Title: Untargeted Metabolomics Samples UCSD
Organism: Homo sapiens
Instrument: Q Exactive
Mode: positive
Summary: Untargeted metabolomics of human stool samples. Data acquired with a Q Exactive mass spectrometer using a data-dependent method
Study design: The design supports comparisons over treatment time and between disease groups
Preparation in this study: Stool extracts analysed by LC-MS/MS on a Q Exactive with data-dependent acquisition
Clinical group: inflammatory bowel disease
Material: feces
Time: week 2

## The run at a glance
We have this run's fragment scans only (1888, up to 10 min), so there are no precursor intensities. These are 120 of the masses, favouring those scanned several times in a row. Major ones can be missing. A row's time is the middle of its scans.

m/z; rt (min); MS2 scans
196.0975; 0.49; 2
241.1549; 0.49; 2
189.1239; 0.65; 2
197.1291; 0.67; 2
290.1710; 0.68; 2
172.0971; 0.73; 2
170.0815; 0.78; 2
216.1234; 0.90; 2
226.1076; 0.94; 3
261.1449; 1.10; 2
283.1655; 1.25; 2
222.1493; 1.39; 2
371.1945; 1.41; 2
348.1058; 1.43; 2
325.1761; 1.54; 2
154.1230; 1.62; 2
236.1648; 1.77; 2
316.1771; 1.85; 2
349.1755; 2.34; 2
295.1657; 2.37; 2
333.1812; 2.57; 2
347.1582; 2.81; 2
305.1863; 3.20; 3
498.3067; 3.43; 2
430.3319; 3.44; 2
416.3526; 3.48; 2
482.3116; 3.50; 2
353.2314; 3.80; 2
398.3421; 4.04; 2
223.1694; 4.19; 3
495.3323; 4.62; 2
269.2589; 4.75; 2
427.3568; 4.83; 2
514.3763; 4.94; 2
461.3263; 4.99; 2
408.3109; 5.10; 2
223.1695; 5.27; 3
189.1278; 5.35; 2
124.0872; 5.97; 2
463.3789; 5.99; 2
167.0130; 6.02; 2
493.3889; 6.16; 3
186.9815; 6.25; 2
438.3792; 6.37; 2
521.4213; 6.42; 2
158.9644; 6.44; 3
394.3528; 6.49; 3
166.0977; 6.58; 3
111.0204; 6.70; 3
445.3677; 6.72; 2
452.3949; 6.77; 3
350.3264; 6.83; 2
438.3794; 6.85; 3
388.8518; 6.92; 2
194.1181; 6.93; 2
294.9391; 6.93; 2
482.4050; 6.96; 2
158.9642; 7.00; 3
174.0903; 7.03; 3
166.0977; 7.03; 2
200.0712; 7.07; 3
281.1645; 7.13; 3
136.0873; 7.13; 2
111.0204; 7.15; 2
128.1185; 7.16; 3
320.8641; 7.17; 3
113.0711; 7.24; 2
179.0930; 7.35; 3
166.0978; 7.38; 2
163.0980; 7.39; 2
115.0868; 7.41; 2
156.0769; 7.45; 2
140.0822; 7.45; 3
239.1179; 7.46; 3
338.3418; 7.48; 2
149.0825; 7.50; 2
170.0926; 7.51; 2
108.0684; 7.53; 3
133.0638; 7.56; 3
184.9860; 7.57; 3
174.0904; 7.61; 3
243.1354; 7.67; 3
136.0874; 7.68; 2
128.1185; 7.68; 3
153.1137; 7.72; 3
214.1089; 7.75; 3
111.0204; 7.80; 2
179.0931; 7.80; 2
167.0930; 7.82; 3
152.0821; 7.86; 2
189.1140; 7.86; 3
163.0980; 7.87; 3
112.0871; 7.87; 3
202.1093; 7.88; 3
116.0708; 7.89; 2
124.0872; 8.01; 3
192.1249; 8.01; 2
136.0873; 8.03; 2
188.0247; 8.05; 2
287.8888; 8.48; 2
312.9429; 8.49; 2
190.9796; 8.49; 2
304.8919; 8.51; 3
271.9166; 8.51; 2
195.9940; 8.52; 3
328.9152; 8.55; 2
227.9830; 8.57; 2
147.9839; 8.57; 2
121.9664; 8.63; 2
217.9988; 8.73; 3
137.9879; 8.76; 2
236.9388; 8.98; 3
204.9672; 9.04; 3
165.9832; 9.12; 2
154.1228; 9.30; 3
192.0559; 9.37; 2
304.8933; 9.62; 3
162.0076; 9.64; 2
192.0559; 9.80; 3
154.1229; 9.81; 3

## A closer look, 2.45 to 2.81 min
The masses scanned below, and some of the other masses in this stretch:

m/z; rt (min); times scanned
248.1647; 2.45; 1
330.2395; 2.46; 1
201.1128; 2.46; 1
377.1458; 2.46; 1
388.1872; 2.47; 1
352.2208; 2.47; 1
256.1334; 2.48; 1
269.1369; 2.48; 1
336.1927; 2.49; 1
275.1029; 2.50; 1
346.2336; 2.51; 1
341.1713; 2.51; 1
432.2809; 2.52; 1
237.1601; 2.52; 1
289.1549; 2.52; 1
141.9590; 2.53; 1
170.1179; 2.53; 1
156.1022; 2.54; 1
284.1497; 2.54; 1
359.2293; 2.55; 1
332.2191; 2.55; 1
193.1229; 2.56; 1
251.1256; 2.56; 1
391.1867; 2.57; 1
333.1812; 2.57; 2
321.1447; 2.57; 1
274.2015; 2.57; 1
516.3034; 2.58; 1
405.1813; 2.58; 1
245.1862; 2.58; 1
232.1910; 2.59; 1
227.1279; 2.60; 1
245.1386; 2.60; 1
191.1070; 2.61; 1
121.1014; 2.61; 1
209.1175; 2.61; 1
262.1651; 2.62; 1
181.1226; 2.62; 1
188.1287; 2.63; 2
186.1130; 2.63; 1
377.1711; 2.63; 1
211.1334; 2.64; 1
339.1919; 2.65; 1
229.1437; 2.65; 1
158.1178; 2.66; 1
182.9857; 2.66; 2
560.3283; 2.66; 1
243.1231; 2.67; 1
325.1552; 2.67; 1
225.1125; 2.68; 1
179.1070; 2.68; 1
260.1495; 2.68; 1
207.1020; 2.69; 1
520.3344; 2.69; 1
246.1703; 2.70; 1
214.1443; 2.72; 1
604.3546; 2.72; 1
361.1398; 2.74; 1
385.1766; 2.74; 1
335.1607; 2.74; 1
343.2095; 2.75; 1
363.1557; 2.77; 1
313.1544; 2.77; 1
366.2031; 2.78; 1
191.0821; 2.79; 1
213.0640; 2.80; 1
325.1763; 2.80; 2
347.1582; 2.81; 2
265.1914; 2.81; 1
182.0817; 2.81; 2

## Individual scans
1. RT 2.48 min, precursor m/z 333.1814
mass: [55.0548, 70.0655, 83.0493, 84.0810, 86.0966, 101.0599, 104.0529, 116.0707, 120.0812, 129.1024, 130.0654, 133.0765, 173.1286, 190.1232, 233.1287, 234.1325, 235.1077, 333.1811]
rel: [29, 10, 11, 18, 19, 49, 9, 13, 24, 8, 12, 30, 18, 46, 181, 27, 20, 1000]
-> Ion C18H25N2O4+, likely [M+H]+ of C18H24N2O4; structure open. A better scan would help confirm this.
Assigned peaks: 333.1811: C18H25N2O4+ precursor; 235.1077: C12H15N2O3+ (C6H10O lost); 233.1287: C13H17N2O2+; 190.1232: C12H16NO+; 173.1286: C8H17N2O2+; 133.0765: C8H9N2+; 130.0654: C9H8N+; 129.1024: C6H13N2O+; 120.0812: C8H10N+; 116.0707: C5H10NO2+; 101.0599: C5H9O2+; 86.0966: C5H12N+; 84.0810: C5H10N+; 83.0493: C5H7O+; 70.0655: C4H8N+; 55.0548: C4H7+

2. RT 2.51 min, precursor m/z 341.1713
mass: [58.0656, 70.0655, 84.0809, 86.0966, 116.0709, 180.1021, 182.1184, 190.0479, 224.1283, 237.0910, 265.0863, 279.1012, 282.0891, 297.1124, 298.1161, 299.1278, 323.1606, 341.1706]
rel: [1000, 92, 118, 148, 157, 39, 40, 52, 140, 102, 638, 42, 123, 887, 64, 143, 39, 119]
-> By mass alone: 116.0709 C5H10NO2+, 86.0966 C5H12N+, 84.0809 C5H10N+, 70.0655 C4H8N+, 58.0656 C3H8N+. No confident formula. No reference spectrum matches.

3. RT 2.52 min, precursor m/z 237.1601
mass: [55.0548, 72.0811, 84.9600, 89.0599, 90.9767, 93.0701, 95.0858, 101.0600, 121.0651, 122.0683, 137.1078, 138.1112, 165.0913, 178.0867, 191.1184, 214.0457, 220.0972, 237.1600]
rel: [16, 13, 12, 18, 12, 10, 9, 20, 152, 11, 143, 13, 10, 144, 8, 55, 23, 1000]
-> Ion formula probably C13H21N2O2+.
Assigned peaks: 237.1600: C13H21N2O2+ precursor; 191.1184: C11H15N2O+ (C2H6O lost); 178.0867: C10H12NO2+ (C3H9N lost); 165.0913: C10H13O2+ (C3H8N2 lost); 137.1078: C8H13N2+; 121.0651: C8H9O+; 101.0600: C5H9O2+; 95.0858: C7H11+; 93.0701: C7H9+; 72.0811: C4H10N+; 55.0548: C4H7+

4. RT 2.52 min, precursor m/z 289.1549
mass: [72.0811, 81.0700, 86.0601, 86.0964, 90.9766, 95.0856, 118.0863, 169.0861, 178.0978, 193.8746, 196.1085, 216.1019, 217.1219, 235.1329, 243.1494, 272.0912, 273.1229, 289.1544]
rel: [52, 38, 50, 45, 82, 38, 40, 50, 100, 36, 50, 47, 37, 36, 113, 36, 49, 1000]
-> Ion C16H21N2O3+, likely [M+H]+ of C16H20N2O3; structure open.
Assigned peaks: 289.1544: C16H21N2O3+ precursor; 273.1229: C15H17N2O3+ (CH4 lost); 243.1494: C15H19N2O+ (CH2O2 lost); 235.1329: C14H19O3+ (C2H2N2 lost); 217.1219: C14H17O2+ (C2H4N2O lost); 216.1019: C13H14NO2+ (C3H7NO lost); 169.0861: C9H13O3+; 118.0863: C5H12NO2+; 95.0856: C7H11+; 86.0964: C5H12N+; 86.0601: C4H8NO+; 81.0700: C6H9+; 72.0811: C4H10N+

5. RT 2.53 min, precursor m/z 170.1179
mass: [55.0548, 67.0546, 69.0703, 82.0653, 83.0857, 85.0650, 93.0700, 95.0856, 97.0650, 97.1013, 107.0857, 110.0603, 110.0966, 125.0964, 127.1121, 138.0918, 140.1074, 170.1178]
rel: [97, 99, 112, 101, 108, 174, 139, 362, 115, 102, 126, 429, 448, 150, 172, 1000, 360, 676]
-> The ion is C9H16NO2+.
Assigned peaks: 170.1178: C9H16NO2+ precursor; 140.1074: C8H14NO+ (CH2O lost); 138.0918: C8H12NO+ (CH4O lost); 127.1121: C8H15O+ (HNCO lost); 125.0964: C8H13O+ (CH3NO lost); 110.0966: C7H12N+ (C2H4O2 lost); 110.0603: C6H8NO+ (C3H8O lost); 107.0857: C8H11+ (CH5NO2 lost); 97.1013: C7H13+ (C2H3NO2 lost); 97.0650: C6H9O+ (C3H7NO lost); 95.0856: C7H11+ (C2H5NO2 lost); 93.0700: C7H9+ (C2H7NO2 lost); 85.0650: C5H9O+ (C4H7NO lost); 83.0857: C6H11+ (C3H5NO2 lost); 82.0653: C5H8N+ (C4H8O2 lost); 69.0703: C5H9+; 67.0546: C5H7+; 55.0548: C4H7+

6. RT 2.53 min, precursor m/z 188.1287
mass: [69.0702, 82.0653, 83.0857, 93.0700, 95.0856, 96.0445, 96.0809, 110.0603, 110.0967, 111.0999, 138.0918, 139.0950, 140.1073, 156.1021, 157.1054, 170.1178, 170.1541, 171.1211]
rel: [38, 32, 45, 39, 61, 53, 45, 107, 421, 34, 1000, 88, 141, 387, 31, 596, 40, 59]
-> Ion C9H18NO3+, likely [M+H]+ of C9H17NO3; structure open.
Assigned peaks: 170.1178: C9H16NO2+ (H2O lost); 156.1021: C8H14NO2+ (CH4O lost); 140.1073: C8H14NO+ (CH4O2 lost); 138.0918: C8H12NO+; 110.0967: C7H12N+ (C2H6O3 lost); 110.0603: C6H8NO+; 96.0809: C6H10N+ (C3H8O3 lost); 96.0445: C5H6NO+; 95.0856: C7H11+ (C2H7NO3 lost); 83.0857: C6H11+

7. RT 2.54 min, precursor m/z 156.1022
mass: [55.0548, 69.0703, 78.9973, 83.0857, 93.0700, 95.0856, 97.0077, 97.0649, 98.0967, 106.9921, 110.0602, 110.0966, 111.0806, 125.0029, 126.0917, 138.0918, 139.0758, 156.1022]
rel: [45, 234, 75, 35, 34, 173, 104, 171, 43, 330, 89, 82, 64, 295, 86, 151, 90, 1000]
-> Ion C8H14NO2+, likely [M+H]+ of C8H13NO2; structure open.
Assigned peaks: 156.1022: C8H14NO2+ precursor; 139.0758: C8H11O2+ (NH3 lost); 138.0918: C8H12NO+ (H2O lost); 126.0917: C7H12NO+ (CH2O lost); 111.0806: C7H11O+ (CH3NO lost); 110.0966: C7H12N+ (CH2O2 lost); 110.0602: C6H8NO+ (C2H6O lost); 98.0967: C6H12N+ (C2H2O2 lost); 97.0649: C6H9O+ (C2H5NO lost); 95.0856: C7H11+ (CH3NO2 lost); 93.0700: C7H9+ (CH5NO2 lost); 83.0857: C6H11+ (C2H3NO2 lost); 69.0703: C5H9+ (C3H5NO2 lost); 55.0548: C4H7+

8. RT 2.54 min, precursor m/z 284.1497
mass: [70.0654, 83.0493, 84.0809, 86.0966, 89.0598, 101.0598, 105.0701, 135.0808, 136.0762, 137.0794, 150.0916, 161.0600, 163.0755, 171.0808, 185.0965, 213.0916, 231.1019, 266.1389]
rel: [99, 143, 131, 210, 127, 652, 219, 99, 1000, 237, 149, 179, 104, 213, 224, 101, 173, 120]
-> Ion formula probably C14H22NO5+.
Assigned peaks: 266.1389: C14H20NO4+ (H2O lost); 231.1019: C14H15O3+ (2 H2O + NH3 lost); 213.0916: C14H13O2+; 185.0965: C13H13O+; 171.0808: C12H11O+; 163.0755: C10H11O2+; 150.0916: C9H12NO+; 136.0762: C8H10NO+; 135.0808: C9H11O+; 105.0701: C8H9+; 101.0598: C5H9O2+; 89.0598: C4H9O2+; 86.0966: C5H12N+; 84.0809: C5H10N+; 83.0493: C5H7O+; 70.0654: C4H8N+

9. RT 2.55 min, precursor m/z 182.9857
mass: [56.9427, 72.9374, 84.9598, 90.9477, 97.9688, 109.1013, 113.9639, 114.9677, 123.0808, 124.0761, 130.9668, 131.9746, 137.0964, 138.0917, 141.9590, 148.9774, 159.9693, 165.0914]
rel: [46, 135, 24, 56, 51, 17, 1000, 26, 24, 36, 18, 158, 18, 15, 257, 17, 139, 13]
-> Likely inorganic or metal-containing ion.

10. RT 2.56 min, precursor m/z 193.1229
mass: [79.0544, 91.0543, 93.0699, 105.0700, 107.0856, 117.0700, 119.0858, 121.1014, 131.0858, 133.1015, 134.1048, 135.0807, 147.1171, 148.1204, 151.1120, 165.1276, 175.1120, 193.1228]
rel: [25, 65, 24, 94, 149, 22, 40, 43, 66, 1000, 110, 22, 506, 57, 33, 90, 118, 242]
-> The ion is C12H17O2+.
Assigned peaks: 193.1228: C12H17O2+ precursor; 175.1120: C12H15O+ (H2O lost); 165.1276: C11H17O+ (CO lost); 147.1171: C11H15+ (CH2O2 lost); 133.1015: C10H13+ (C2H4O2 lost); 131.0858: C10H11+ (C2H6O2 lost); 121.1014: C9H13+ (C3H4O2 lost); 107.0856: C8H11+ (C4H6O2 lost); 105.0700: C8H9+ (C4H8O2 lost); 91.0543: C7H7+

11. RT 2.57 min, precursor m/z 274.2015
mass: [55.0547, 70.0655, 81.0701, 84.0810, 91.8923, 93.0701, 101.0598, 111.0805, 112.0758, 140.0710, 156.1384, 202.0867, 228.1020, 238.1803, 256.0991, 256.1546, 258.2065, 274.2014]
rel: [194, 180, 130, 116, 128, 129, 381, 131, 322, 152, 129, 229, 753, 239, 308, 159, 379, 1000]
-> Ion formula probably C14H28NO4+.
Assigned peaks: 274.2014: C14H28NO4+ precursor; 238.1803: C14H24NO2+ (2 H2O lost); 156.1384: C9H18NO+; 140.0710: C7H10NO2+; 112.0758: C6H10NO+; 111.0805: C7H11O+; 101.0598: C5H9O2+; 93.0701: C7H9+; 84.0810: C5H10N+; 81.0701: C6H9+; 70.0655: C4H8N+; 55.0547: C4H7+

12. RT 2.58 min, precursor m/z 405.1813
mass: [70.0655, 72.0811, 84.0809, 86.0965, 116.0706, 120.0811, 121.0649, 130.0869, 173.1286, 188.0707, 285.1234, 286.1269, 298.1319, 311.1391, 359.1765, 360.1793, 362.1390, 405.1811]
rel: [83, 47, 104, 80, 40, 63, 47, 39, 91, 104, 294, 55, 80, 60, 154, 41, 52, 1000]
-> Ion formula probably C24H25N2O4+.
Assigned peaks: 405.1811: C24H25N2O4+ precursor; 362.1390: C22H20NO4+ (C2H5N lost); 359.1765: C23H23N2O2+ (CH2O2 lost); 311.1391: C18H19N2O3+ (C6H6O lost); 298.1319: C17H18N2O3+•; 285.1234: C16H17N2O3+; 188.0707: C11H10NO2+; 173.1286: C8H17N2O2+; 130.0869: C6H12NO2+; 121.0649: C8H9O+; 120.0811: C8H10N+; 116.0706: C5H10NO2+; 86.0965: C5H12N+; 84.0809: C5H10N+; 72.0811: C4H10N+; 70.0655: C4H8N+

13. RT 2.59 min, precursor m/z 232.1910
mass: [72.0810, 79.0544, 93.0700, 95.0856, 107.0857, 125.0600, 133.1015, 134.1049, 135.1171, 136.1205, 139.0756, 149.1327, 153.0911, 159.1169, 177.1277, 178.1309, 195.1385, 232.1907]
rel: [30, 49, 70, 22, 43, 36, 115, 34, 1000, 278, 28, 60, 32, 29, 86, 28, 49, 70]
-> Ion formula probably C12H26NO3+.
Assigned peaks: 232.1907: C12H26NO3+ precursor; 149.1327: C11H17+; 135.1171: C10H15+; 133.1015: C10H13+; 107.0857: C8H11+; 93.0700: C7H9+; 79.0544: C6H7+

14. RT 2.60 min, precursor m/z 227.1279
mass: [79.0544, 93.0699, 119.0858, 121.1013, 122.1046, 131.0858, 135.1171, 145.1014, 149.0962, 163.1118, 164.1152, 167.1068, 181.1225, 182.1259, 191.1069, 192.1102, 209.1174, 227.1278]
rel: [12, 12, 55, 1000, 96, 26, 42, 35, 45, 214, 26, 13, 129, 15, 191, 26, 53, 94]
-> The ion is C12H19O4+.
Assigned peaks: 227.1278: C12H19O4+ precursor; 209.1174: C12H17O3+ (H2O lost); 191.1069: C12H15O2+ (2 H2O lost); 181.1225: C11H17O2+ (CH2O2 lost); 163.1118: C11H15O+ (CH2O2 + H2O lost); 149.0962: C10H13O+ (C2H6O3 lost); 135.1171: C10H15+ (C2H4O4 lost); 121.1013: C9H13+; 119.0858: C9H11+

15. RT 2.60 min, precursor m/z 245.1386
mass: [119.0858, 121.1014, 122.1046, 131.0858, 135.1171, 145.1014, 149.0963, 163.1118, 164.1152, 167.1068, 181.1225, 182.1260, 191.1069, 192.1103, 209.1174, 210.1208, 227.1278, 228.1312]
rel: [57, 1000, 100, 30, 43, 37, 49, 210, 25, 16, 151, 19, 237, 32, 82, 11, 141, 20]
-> Ion C12H21O5+, likely [M+H]+ of C12H20O5; structure open.
Assigned peaks: 227.1278: C12H19O4+ (H2O lost); 209.1174: C12H17O3+ (2 H2O lost); 191.1069: C12H15O2+ (3 H2O lost); 181.1225: C11H17O2+ (CH2O2 + H2O lost); 163.1118: C11H15O+; 149.0963: C10H13O+; 135.1171: C10H15+; 121.1014: C9H13+; 119.0858: C9H11+

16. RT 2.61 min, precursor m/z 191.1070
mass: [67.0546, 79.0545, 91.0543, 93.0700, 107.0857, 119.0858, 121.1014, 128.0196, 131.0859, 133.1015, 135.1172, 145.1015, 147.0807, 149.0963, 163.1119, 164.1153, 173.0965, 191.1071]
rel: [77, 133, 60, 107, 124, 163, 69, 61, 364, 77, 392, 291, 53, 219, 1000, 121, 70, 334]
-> The ion is C12H15O2+.
Assigned peaks: 191.1071: C12H15O2+ precursor; 173.0965: C12H13O+ (H2O lost); 163.1119: C11H15O+ (CO lost); 149.0963: C10H13O+ (C2H2O lost); 147.0807: C10H11O+ (C2H4O lost); 145.1015: C11H13+ (CH2O2 lost); 135.1172: C10H15+ (C2O2 lost); 133.1015: C10H13+ (C2H2O2 lost); 131.0859: C10H11+ (C2H4O2 lost); 121.1014: C9H13+ (C3H2O2 lost); 119.0858: C9H11+ (C3H4O2 lost); 107.0857: C8H11+ (C4H4O2 lost); 93.0700: C7H9+ (C5H6O2 lost); 91.0543: C7H7+; 79.0545: C6H7+; 67.0546: C5H7+

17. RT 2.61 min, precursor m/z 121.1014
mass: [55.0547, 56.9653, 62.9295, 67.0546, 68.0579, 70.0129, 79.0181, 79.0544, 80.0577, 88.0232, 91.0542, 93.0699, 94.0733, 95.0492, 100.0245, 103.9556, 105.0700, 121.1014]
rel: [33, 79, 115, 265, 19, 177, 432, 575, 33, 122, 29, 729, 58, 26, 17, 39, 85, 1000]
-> The ion is C9H13+.
Assigned peaks: 121.1014: C9H13+ precursor; 105.0700: C8H9+ (CH4 lost); 93.0699: C7H9+ (C2H4 lost); 91.0542: C7H7+ (C2H6 lost); 79.0544: C6H7+ (C3H6 lost); 67.0546: C5H7+ (C4H6 lost); 55.0547: C4H7+ (C5H6 lost)

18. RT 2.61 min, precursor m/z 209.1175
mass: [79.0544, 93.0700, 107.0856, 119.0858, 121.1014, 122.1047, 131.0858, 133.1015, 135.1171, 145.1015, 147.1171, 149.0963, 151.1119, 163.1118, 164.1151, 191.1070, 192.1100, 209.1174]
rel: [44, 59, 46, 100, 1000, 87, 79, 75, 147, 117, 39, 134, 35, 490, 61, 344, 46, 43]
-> Appears at about the same time as scan 15, and together they fit one molecule, C12H20O5, as [M+H]+ there and [M+H-2H2O]+ here. The ion is then C12H17O3+.
Assigned peaks: 209.1174: C12H17O3+ precursor; 191.1070: C12H15O2+ (H2O lost); 163.1118: C11H15O+ (CH2O2 lost); 149.0963: C10H13O+ (C2H4O2 lost); 145.1015: C11H13+ (CH2O2 + H2O lost); 135.1171: C10H15+ (C2H2O3 lost); 133.1015: C10H13+ (C2H4O3 lost); 131.0858: C10H11+ (C2H6O3 lost); 121.1014: C9H13+ (C3H4O3 lost); 119.0858: C9H11+ (C3H6O3 lost); 107.0856: C8H11+; 93.0700: C7H9+; 79.0544: C6H7+

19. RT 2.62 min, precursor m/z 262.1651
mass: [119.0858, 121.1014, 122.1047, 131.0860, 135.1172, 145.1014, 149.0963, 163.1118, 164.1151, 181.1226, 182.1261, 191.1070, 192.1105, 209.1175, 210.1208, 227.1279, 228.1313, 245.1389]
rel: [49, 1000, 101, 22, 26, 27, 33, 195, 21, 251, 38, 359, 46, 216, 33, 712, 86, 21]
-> Elutes with scan 15, and the two masses fit one molecule, C12H20O5, as [M+H]+ there and [M+NH4]+ here. That would make the ion C12H24NO5+.
Assigned peaks: 227.1279: C12H19O4+ (H2O + NH3 lost); 209.1175: C12H17O3+ (2 H2O + NH3 lost); 191.1070: C12H15O2+; 181.1226: C11H17O2+; 163.1118: C11H15O+; 121.1014: C9H13+; 119.0858: C9H11+

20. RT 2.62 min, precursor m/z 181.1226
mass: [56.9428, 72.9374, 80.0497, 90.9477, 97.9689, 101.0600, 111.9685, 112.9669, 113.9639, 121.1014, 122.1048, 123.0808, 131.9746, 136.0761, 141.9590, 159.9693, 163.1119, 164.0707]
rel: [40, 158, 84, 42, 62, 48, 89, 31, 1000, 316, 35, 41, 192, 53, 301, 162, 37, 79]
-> Ion formula probably C11H17O2+. May be an in-source fragment. Much of the strong signal is not assigned to this ion.

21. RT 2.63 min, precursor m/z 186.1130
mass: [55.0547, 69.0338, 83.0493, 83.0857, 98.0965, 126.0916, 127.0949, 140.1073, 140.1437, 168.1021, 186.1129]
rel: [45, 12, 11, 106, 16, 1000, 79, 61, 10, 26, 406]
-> The ion is C9H16NO3+.
Assigned peaks: 186.1129: C9H16NO3+ precursor; 140.1073: C8H14NO+ (CH2O2 lost); 126.0916: C7H12NO+ (C2H4O2 lost); 83.0857: C6H11+; 55.0547: C4H7+

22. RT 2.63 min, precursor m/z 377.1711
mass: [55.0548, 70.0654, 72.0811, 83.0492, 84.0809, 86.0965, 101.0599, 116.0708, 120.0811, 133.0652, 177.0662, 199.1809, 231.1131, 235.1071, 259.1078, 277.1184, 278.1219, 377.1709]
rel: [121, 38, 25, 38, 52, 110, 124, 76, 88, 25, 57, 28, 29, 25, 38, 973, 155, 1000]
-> Ion formula probably C19H25N2O6+. Another ion of the same compound would help confirm this.
Assigned peaks: 377.1709: C19H25N2O6+ precursor; 277.1184: C14H17N2O4+; 177.0662: C9H9N2O2+; 120.0811: C8H10N+; 116.0708: C5H10NO2+; 101.0599: C5H9O2+; 86.0965: C5H12N+; 84.0809: C5H10N+; 55.0548: C4H7+

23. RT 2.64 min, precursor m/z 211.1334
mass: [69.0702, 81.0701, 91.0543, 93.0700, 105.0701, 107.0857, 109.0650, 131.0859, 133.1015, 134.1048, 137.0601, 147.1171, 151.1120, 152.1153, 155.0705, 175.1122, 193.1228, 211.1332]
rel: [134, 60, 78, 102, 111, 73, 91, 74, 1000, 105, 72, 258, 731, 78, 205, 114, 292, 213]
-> [M+H]+ of Jasmonic acid (C12H18O3); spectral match. CCC=CCC1C(=O)CCC1CC(=O)O.
Assigned peaks: 211.1332: C12H19O3+ precursor; 193.1228: C12H17O2+ (H2O lost); 175.1122: C12H15O+ (2 H2O lost); 155.0705: C8H11O3+ from *CC1C(=O)CCC1CC(=O)O; 151.1120: C10H15O+ from *C1CCC(=O)C1CC=CCC; 147.1171: C11H15+ (CH2O2 + H2O lost); 137.0601: C8H9O2+ (C4H10O lost); 133.1015: C10H13+ (C2H6O3 lost); 131.0859: C10H11+; 109.0650: C7H9O+; 107.0857: C8H11+; 105.0701: C8H9+; 93.0700: C7H9+; 91.0543: C7H7+; 81.0701: C6H9+; 69.0702: C5H9+ from *CC=CCC

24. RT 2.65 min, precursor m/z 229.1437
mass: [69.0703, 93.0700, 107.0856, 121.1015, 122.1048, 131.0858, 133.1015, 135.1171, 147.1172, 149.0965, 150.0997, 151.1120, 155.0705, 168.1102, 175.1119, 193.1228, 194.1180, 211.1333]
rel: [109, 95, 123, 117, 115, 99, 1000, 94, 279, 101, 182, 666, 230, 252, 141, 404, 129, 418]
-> Ion C12H21O4+, likely [M+H]+ of C12H20O4; structure open.
Assigned peaks: 211.1333: C12H19O3+ (H2O lost); 193.1228: C12H17O2+ (2 H2O lost); 175.1119: C12H15O+ (3 H2O lost); 155.0705: C8H11O3+ (C4H10O lost); 151.1120: C10H15O+ (C2H6O3 lost); 149.0965: C10H13O+; 147.1172: C11H15+; 135.1171: C10H15+ (C2H6O4 lost); 133.1015: C10H13+; 131.0858: C10H11+; 121.1015: C9H13+; 107.0856: C8H11+; 93.0700: C7H9+; 69.0703: C5H9+
Candidates for C12H20O4 [M+H]+, with the chance of each: 11-hydroxy-9,10-dihydrojasmonic acid, CC(O)CCCC1C(=O)CCC1CC(=O)O (0.09); 12-hydroxy-9,10-dihydrojasmonic acid, O=C(O)CC1CCC(=O)C1CCCCCO (0.06); CCC(O)CCC1C(=O)CCC1CC(=O)O (in silico) (0.03); something else (0.82)

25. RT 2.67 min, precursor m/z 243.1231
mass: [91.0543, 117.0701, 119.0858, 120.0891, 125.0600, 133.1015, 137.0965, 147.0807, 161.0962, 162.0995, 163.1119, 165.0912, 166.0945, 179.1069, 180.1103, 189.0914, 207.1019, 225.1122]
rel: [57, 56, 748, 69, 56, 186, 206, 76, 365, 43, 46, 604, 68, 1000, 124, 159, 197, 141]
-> The ion is C12H19O5+.
Assigned peaks: 225.1122: C12H17O4+ (H2O lost); 207.1019: C12H15O3+ (2 H2O lost); 189.0914: C12H13O2+ (3 H2O lost); 179.1069: C11H15O2+ (CH2O2 + H2O lost); 165.0912: C10H13O2+ (C2H6O3 lost); 163.1119: C11H15O+ (CH4O4 lost); 161.0962: C11H13O+; 147.0807: C10H11O+; 137.0965: C9H13O+; 133.1015: C10H13+; 125.0600: C7H9O2+; 119.0858: C9H11+; 117.0701: C9H9+; 91.0543: C7H7+

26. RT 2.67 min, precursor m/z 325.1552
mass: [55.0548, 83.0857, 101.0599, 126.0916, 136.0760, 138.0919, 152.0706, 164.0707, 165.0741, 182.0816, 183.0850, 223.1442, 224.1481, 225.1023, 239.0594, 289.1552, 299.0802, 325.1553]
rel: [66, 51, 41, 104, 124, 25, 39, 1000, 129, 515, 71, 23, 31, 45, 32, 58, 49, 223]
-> By mass alone: 136.0760 C8H10NO+, 126.0916 C7H12NO+, 83.0857 C6H11+, 55.0548 C4H7+. Tentative formulas, best first: C19H21N2O3+ 0.46. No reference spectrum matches.

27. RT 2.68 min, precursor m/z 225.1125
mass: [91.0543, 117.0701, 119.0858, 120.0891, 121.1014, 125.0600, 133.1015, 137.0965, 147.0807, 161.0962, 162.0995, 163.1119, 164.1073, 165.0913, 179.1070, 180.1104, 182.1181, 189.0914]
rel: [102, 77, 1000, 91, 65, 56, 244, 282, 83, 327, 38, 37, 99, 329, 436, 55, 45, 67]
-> The ion is C12H17O4+.
Assigned peaks: 189.0914: C12H13O2+ (2 H2O lost); 179.1070: C11H15O2+ (CH2O2 lost); 165.0913: C10H13O2+ (C2H4O2 lost); 161.0962: C11H13O+ (CH2O2 + H2O lost); 147.0807: C10H11O+ (C2H6O3 lost); 137.0965: C9H13O+ (C3H4O3 lost); 133.1015: C10H13+ (C2H4O4 lost); 125.0600: C7H9O2+; 121.1014: C9H13+; 119.0858: C9H11+; 117.0701: C9H9+; 91.0543: C7H7+

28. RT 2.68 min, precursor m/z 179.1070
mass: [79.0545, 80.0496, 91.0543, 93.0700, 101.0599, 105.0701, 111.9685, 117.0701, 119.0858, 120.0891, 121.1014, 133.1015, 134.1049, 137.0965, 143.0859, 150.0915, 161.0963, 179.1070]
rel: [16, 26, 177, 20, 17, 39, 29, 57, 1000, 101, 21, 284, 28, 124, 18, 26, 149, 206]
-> The ion is C11H15O2+.
Assigned peaks: 179.1070: C11H15O2+ precursor; 161.0963: C11H13O+ (H2O lost); 137.0965: C9H13O+ (C2H2O lost); 133.1015: C10H13+ (CH2O2 lost); 119.0858: C9H11+ (C2H4O2 lost); 117.0701: C9H9+ (C2H6O2 lost); 91.0543: C7H7+ (C4H8O2 lost)

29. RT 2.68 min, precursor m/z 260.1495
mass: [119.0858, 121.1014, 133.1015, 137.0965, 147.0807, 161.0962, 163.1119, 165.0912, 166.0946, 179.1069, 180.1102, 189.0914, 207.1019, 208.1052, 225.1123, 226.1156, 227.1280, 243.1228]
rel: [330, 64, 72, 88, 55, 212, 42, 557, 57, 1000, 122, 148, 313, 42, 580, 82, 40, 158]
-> The ion is C12H22NO5+.
Assigned peaks: 243.1228: C12H19O5+ (NH3 lost); 225.1123: C12H17O4+ (H2O + NH3 lost); 207.1019: C12H15O3+ (2 H2O + NH3 lost); 189.0914: C12H13O2+; 179.1069: C11H15O2+; 165.0912: C10H13O2+; 163.1119: C11H15O+; 161.0962: C11H13O+; 147.0807: C10H11O+; 137.0965: C9H13O+; 133.1015: C10H13+; 121.1014: C9H13+; 119.0858: C9H11+

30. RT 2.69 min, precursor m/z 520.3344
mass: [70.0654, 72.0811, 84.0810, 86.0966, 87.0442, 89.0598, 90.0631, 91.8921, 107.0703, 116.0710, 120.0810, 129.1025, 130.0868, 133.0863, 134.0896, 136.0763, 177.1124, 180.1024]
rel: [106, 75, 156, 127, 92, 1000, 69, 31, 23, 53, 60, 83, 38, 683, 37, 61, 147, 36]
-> The ion is C22H50NO12+.
Assigned peaks: 177.1124: C8H17O4+; 133.0863: C6H13O3+; 89.0598: C4H9O2+; 87.0442: C4H7O2+

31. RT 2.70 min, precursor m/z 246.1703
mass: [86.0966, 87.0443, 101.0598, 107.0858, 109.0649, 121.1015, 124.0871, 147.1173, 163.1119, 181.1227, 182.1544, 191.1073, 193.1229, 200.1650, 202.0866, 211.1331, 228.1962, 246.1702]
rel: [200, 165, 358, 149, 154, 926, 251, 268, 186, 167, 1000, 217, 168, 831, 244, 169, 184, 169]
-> Comes out with scan 24, and the two masses fit one molecule, C12H20O4, as [M+H]+ there and [M+NH4]+ here. That would make the ion C12H24NO4+.
Assigned peaks: 246.1702: C12H24NO4+ precursor; 211.1331: C12H19O3+ (H2O + NH3 lost); 200.1650: C11H22NO2+ (CH2O2 lost); 193.1229: C12H17O2+ (2 H2O + NH3 lost); 182.1544: C11H20NO+ (CH2O2 + H2O lost); 181.1227: C11H17O2+; 163.1119: C11H15O+; 147.1173: C11H15+; 121.1015: C9H13+; 109.0649: C7H9O+; 107.0858: C8H11+; 101.0598: C5H9O2+; 87.0443: C4H7O2+; 86.0966: C5H12N+

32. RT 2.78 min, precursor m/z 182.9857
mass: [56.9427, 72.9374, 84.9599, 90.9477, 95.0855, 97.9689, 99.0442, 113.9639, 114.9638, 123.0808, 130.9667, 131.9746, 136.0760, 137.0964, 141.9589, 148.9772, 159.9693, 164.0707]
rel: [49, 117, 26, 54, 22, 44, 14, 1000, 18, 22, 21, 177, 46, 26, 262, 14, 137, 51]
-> Likely inorganic or metal-containing ion.

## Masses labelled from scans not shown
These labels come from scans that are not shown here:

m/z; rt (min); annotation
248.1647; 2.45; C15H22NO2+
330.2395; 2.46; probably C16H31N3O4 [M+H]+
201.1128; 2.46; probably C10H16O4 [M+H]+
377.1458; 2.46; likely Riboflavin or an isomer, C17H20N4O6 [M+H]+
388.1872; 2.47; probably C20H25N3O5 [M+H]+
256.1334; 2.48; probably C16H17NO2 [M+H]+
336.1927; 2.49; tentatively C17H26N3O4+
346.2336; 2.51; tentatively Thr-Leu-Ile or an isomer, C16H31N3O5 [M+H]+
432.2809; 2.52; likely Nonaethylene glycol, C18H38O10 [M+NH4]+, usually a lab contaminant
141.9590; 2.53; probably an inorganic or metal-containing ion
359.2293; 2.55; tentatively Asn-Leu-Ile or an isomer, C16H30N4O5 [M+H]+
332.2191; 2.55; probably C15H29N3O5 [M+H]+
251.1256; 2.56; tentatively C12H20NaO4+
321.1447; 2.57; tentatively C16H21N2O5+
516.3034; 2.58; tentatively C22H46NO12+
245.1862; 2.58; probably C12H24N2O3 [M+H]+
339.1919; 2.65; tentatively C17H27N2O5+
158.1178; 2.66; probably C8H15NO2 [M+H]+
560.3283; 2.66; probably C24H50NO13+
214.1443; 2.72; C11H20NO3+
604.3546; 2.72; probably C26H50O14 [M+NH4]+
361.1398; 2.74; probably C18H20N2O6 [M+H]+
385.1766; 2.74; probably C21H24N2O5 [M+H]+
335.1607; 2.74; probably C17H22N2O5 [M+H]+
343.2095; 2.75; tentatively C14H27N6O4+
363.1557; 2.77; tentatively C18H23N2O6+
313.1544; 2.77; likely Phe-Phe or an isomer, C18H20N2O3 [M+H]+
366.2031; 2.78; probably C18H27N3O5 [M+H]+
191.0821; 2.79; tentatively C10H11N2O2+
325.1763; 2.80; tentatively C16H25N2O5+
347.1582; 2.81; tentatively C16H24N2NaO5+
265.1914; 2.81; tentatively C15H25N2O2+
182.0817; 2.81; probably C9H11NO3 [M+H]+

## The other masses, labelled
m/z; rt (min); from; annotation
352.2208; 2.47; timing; probably [M+Na]+ of the molecule that gives 330.2395 (C16H31N3O4)
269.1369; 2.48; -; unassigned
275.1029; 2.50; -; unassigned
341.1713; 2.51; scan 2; unassigned
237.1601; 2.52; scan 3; tentatively C13H21N2O2+
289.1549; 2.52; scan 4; probably C16H20N2O3 [M+H]+
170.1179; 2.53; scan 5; C9H16NO2+
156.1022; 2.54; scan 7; probably C8H13NO2 [M+H]+
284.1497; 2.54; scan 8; tentatively C14H22NO5+
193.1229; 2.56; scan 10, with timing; probably [M+H-H2O]+ of the molecule that gives 211.1334 (putatively Jasmonic acid)
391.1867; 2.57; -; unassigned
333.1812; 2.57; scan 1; probably C18H24N2O4 [M+H]+
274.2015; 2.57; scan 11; tentatively C14H28NO4+
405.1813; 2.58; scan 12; tentatively C24H25N2O4+
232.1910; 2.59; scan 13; tentatively C12H26NO3+
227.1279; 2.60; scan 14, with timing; probably [M+H-H2O]+ of the molecule that gives 245.1386 (C12H20O5)
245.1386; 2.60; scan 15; probably C12H20O5 [M+H]+
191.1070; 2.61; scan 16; C12H15O2+
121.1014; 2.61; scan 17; C9H13+
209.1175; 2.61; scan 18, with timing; probably [M+H-2H2O]+ of the molecule that gives 245.1386 (C12H20O5)
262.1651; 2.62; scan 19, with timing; probably [M+NH4]+ of the molecule that gives 245.1386 (C12H20O5)
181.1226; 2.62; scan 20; tentatively C11H17O2+ (the spectrum may be mixed)
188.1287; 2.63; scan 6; probably C9H17NO3 [M+H]+
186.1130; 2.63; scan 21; C9H16NO3+
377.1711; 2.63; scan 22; tentatively C19H25N2O6+
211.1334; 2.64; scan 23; putatively Jasmonic acid, C12H18O3 [M+H]+
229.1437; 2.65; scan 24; probably C12H20O4 [M+H]+
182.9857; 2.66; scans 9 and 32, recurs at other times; probably an inorganic or metal-containing ion (perhaps background, or a peak's tail)
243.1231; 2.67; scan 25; C12H19O5+
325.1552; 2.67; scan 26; unassigned
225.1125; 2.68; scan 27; C12H17O4+
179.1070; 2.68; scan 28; C11H15O2+
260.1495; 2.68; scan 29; C12H22NO5+
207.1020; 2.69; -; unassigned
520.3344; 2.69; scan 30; C22H50NO12+
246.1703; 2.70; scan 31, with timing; probably [M+NH4]+ of the molecule that gives 229.1437 (C12H20O4)
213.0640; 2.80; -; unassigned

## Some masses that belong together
- At 2.46 min, 2 masses probably come from one molecule, C16H31N3O4: 330.2395 [M+H]+ and 352.2208 [M+Na]+.
- At 2.60 min, 4 masses probably come from one molecule, C12H20O5: 245.1386 [M+H]+, 262.1651 [M+NH4]+, 227.1279 [M+H-H2O]+ and 209.1175 [M+H-2H2O]+.
- At 2.64 min, 2 masses probably come from one molecule, putatively Jasmonic acid (C12H18O3): 211.1334 [M+H]+ and 193.1229 [M+H-H2O]+.
- At 2.65 min, 2 masses probably come from one molecule, C12H20O4: 229.1437 [M+H]+ and 246.1703 [M+NH4]+.